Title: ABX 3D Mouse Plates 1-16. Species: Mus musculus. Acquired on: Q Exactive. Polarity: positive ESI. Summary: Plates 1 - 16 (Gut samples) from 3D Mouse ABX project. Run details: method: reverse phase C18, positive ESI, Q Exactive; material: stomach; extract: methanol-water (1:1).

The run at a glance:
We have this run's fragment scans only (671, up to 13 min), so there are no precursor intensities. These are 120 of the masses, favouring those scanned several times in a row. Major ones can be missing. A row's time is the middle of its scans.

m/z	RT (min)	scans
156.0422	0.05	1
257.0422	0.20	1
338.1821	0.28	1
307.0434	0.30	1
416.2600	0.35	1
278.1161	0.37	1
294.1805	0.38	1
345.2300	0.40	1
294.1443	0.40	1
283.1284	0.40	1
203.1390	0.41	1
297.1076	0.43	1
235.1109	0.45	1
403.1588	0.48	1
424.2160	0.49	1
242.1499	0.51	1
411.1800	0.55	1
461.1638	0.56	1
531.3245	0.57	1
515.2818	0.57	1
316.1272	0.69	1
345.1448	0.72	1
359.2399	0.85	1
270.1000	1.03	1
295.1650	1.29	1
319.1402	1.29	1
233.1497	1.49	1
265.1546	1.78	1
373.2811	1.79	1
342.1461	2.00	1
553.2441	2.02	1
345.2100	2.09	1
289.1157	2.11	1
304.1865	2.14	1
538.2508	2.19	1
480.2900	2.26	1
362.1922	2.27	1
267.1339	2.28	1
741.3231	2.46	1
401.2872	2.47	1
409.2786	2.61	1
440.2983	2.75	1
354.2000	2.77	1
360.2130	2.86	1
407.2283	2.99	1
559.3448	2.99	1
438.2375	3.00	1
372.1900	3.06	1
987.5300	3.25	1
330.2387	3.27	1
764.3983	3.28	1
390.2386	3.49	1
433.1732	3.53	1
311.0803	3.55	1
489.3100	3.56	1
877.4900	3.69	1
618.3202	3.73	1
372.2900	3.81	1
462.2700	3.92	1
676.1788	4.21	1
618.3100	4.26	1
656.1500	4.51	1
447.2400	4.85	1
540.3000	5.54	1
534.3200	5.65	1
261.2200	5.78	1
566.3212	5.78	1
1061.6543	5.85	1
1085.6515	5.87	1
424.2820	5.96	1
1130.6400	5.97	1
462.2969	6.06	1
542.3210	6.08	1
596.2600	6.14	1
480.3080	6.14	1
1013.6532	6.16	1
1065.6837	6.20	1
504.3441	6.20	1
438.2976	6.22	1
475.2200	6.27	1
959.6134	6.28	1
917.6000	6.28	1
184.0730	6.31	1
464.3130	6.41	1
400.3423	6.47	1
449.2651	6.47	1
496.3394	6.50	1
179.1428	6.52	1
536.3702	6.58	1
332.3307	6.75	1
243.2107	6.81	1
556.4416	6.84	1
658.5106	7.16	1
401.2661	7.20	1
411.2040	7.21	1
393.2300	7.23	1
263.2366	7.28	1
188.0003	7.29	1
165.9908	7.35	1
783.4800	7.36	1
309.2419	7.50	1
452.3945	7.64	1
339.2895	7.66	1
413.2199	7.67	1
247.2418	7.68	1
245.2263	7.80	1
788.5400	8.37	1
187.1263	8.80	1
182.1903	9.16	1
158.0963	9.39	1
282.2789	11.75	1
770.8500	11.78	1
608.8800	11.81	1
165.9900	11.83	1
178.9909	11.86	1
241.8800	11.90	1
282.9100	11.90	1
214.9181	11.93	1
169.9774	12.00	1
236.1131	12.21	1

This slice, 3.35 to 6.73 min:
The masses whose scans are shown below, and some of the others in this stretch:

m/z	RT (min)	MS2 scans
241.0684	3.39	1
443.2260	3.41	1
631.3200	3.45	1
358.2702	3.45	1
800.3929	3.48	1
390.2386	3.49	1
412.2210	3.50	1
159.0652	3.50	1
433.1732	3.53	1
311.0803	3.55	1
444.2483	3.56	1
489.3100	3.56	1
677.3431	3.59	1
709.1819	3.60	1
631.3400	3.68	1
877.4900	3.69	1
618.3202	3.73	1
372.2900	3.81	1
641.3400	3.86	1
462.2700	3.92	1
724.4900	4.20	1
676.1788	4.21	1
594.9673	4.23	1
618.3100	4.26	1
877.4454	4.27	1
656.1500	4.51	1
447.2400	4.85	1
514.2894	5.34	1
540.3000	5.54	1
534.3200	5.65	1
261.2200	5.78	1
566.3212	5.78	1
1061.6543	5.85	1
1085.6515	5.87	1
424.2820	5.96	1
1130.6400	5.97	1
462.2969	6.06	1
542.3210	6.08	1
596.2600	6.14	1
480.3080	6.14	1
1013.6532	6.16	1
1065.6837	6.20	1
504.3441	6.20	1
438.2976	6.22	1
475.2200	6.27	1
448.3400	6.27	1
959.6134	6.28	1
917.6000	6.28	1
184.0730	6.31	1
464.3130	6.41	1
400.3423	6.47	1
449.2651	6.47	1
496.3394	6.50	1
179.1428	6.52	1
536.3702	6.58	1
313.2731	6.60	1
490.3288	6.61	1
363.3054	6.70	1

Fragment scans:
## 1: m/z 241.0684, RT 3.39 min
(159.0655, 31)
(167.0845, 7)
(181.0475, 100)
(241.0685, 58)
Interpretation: Losses from the precursor: C2H4O2 to 181.0475. Fragments: 181.0475 C7H10NaO4+, 159.0655 C7H11O4+. [M+Na]+ of C9H14O6; best candidate, uncertain: triacetin, CC(=O)OCC(COC(C)=O)OC(C)=O. Estimated probability 0.66.
Possible structures for C9H14O6 [M+Na]+ (probability):
- triacetin, CC(=O)OCC(COC(C)=O)OC(C)=O: 66%
- dimethyl 3-acetyloxypentanedioate, COC(=O)CC(CC(=O)OC)OC(C)=O: 4%
- not listed: 30%

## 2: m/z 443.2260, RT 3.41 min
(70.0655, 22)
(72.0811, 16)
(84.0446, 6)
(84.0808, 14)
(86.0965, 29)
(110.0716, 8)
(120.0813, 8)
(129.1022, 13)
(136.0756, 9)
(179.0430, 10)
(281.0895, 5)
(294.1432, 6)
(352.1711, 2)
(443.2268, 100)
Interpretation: By mass alone: 129.1022 C6H13N2O+, 86.0965 C5H12N+, 84.0808 C5H10N+, 72.0811 C4H10N+, 70.0655 C4H8N+. Formula: undetermined. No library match.

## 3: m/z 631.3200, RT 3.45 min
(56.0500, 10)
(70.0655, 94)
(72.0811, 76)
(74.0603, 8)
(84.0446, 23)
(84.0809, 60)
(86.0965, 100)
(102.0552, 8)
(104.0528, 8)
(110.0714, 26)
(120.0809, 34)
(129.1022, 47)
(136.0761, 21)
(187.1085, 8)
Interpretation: By mass alone: 129.1022 C6H13N2O+, 86.0965 C5H12N+, 84.0809 C5H10N+, 72.0811 C4H10N+, 70.0655 C4H8N+. Formula: undetermined. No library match.

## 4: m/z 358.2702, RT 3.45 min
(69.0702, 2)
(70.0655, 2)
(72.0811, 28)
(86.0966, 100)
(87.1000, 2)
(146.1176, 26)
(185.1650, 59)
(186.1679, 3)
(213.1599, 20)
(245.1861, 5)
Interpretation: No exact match. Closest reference: H-Leu-Ile-OH, CCC(C)C(NC(=O)C(N)CC(C)C)C(=O)O ([M+H]+ 245.1860), shifted by +113.0841 (+C6H11NO). That gives C18H35N3O4 ([M+H]+). Most simply a leucine or isoleucine residue added, position undetermined. The link is tentative.

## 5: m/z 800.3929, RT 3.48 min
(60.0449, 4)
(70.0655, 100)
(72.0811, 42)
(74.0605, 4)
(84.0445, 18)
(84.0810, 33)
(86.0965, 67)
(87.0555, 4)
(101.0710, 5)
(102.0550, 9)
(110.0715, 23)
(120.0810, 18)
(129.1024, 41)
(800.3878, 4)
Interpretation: By mass alone: 129.1024 C6H13N2O+, 86.0965 C5H12N+, 84.0810 C5H10N+, 72.0811 C4H10N+, 70.0655 C4H8N+. Formula: undetermined. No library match.

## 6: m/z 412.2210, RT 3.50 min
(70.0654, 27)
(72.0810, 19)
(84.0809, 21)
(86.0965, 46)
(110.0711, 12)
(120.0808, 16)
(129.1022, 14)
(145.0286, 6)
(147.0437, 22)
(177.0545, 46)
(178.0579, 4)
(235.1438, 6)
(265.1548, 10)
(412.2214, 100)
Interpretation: Likely formula C23H29N3O4 ([M+H]+, ion C23H30N3O4+). This scan alone may not settle the call. Estimated probability 0.77.

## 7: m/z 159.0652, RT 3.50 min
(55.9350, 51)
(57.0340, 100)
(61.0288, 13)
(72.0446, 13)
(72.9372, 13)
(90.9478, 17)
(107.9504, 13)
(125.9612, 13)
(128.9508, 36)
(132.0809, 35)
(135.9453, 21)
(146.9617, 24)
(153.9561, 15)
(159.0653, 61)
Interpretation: Assigned ions: 61.0288 C2H5O2+, 57.0340 C3H5O+. Ion formula probably C7H11O4+.

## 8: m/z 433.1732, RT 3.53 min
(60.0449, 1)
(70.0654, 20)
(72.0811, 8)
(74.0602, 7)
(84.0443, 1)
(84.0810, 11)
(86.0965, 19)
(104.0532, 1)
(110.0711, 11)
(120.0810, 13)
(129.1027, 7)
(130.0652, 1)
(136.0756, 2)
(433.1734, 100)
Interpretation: Fragments: 120.0810 C8H10N+, 86.0965 C5H12N+, 70.0654 C4H8N+. Ion formula probably C23H26N2NaO5+. Estimated probability 0.70.

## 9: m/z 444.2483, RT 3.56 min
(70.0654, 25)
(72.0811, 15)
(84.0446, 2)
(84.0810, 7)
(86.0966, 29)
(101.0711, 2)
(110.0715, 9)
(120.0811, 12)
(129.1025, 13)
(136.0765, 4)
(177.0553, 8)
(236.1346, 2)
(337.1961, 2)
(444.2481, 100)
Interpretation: Ion formula probably C24H34N3O5+. This ion alone may not settle the call. Estimated probability 0.79.

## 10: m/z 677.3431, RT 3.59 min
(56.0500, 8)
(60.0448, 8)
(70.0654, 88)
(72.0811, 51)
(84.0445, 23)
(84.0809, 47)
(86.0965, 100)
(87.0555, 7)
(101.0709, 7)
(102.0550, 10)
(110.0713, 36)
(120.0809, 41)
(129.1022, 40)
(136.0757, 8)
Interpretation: By mass alone: 120.0809 C8H10N+, 86.0965 C5H12N+, 84.0809 C5H10N+, 72.0811 C4H10N+, 70.0654 C4H8N+. Formula: undetermined. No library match.

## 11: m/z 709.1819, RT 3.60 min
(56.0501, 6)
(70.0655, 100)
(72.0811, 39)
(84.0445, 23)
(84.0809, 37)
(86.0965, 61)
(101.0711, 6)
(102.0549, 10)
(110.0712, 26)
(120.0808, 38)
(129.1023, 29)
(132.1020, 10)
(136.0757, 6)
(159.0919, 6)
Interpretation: Assigned ions: 86.0965 C5H12N+, 70.0655 C4H8N+. Formula C22H37N4O20P ([M+H]+), rings plus double bonds: 7. No structure assigned.

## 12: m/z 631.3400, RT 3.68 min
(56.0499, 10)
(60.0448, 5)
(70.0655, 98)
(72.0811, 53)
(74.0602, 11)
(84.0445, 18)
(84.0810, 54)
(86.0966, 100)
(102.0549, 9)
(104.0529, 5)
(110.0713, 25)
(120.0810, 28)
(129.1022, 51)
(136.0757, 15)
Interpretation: By mass alone: 129.1022 C6H13N2O+, 86.0966 C5H12N+, 84.0810 C5H10N+, 72.0811 C4H10N+, 70.0655 C4H8N+. Formula: undetermined. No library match.

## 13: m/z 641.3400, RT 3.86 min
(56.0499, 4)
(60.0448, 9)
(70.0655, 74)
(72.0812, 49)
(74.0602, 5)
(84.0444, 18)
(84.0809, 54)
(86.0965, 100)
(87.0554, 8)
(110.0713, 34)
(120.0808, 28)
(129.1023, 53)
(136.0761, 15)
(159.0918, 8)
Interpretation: By mass alone: 129.1023 C6H13N2O+, 86.0965 C5H12N+, 84.0809 C5H10N+, 72.0812 C4H10N+, 70.0655 C4H8N+. Formula: undetermined. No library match.

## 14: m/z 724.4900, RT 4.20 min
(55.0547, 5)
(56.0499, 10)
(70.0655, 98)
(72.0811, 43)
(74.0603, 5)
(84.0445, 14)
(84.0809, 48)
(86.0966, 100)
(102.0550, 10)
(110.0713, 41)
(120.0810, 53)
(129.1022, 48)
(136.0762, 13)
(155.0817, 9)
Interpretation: By mass alone: 129.1022 C6H13N2O+, 120.0810 C8H10N+, 86.0966 C5H12N+, 84.0809 C5H10N+, 70.0655 C4H8N+. Formula: undetermined. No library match.

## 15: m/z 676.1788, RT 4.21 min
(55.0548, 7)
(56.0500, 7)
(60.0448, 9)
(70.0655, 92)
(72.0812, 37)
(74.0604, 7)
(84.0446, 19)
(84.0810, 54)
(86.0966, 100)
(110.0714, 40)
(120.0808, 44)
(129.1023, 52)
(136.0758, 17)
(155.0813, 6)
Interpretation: By mass alone: 129.1023 C6H13N2O+, 120.0808 C8H10N+, 86.0966 C5H12N+, 84.0810 C5H10N+, 70.0655 C4H8N+. Formula: undetermined. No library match.

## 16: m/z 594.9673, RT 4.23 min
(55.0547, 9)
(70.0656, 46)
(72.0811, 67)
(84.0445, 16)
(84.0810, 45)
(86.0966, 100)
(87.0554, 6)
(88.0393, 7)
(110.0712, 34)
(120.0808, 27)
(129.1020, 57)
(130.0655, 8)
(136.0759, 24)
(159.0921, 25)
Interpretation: By mass alone: 110.0712 C5H8N3+, 86.0966 C5H12N+, 84.0810 C5H10N+, 72.0811 C4H10N+, 70.0656 C4H8N+. Formula: undetermined. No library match.

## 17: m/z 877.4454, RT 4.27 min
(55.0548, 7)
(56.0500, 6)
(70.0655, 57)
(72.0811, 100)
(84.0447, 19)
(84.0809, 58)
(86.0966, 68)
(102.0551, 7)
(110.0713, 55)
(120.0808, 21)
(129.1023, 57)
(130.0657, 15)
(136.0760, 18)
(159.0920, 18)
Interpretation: By mass alone: 129.1023 C6H13N2O+, 86.0966 C5H12N+, 84.0809 C5H10N+, 72.0811 C4H10N+, 70.0655 C4H8N+. Formula: undetermined. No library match.

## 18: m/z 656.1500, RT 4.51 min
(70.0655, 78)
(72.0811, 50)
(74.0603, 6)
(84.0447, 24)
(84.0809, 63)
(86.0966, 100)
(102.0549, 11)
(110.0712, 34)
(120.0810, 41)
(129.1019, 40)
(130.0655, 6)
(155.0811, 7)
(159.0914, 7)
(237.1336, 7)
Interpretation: By mass alone: 120.0810 C8H10N+, 86.0966 C5H12N+, 84.0809 C5H10N+, 72.0811 C4H10N+, 70.0655 C4H8N+. Formula: undetermined. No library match.

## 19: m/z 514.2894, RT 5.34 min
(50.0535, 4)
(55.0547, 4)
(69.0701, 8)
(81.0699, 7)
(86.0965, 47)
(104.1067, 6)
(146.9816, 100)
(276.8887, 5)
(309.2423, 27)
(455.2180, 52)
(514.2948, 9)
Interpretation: Assigned product ions: 455.2180 C21H37NaO7P+, 146.9816 C2H5NaO4P+, 86.0965 C5H12N+. Lipid LPC 16:2 (C24H46NO7P, [M+Na]+); chains and positions are not fixed. Estimated probability 0.93.

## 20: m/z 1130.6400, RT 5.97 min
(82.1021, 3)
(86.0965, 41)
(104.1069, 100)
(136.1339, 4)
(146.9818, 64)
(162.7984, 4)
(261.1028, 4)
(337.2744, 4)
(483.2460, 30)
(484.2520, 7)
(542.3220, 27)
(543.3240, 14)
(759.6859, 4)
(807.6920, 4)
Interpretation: By mass alone: 104.1069 C5H14NO+, 86.0965 C5H12N+. Formula: undetermined. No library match.

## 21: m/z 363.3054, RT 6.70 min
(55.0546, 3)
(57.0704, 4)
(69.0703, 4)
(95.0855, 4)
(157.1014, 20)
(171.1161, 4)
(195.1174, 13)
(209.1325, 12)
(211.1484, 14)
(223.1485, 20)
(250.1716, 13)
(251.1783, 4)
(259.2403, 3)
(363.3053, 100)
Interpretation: Fragment formulas: 223.1485 C17H19+, 157.1014 C12H13+. Composition C27H39+; not identified further. Estimated probability 0.98.

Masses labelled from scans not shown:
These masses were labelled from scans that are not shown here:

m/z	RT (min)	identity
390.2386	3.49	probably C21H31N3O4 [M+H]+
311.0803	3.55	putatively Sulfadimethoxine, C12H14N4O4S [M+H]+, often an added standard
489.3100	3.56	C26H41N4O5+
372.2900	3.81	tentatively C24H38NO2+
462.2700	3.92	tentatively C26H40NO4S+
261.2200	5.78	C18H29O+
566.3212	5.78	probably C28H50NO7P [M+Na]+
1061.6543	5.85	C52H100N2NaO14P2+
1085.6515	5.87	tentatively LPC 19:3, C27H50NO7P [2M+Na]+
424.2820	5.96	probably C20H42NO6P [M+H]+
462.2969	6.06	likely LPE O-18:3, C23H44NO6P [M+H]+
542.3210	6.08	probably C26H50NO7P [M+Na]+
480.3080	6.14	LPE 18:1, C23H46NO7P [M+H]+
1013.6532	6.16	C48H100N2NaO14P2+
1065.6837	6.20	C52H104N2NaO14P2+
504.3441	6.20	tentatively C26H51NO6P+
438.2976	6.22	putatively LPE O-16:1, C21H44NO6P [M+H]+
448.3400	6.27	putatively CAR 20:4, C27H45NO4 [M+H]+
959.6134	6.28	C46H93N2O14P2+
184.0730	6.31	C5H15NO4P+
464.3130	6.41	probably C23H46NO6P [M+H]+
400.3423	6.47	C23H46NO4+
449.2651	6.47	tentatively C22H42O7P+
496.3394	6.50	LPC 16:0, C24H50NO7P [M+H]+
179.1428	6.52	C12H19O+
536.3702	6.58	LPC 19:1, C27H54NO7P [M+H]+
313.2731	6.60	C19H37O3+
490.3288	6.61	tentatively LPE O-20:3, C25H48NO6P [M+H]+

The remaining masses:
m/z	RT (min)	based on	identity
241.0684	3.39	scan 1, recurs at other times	tentatively triacetin, C9H14O6 [M+Na]+ (perhaps background, or a peak's tail)
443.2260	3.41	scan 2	unknown
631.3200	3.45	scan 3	unknown
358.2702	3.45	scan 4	probably C18H35N3O4 [M+H]+
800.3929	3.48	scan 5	unknown
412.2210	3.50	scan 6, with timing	probably C23H29N3O4 [M+H]+, though it may just be [M+Na]+ of the molecule that gives 390.2386 (C21H31N3O4)
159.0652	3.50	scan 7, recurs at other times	tentatively C7H11O4+ (perhaps background, or a peak's tail)
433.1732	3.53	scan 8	tentatively C23H26N2NaO5+
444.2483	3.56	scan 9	tentatively C24H34N3O5+
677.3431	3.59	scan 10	unknown
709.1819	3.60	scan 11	probably C22H37N4O20P [M+H]+
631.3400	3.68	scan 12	unknown
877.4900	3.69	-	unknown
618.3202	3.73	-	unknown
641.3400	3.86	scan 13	unknown
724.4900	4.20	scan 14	unknown
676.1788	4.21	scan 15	unknown
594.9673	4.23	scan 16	unknown
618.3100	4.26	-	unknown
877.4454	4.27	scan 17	unknown
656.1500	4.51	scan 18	unknown
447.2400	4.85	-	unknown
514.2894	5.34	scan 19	LPC 16:2, C24H46NO7P [M+Na]+
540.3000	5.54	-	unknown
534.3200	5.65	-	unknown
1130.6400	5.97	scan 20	unknown
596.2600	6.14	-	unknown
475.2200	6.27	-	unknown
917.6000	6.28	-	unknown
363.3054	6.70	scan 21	C27H39+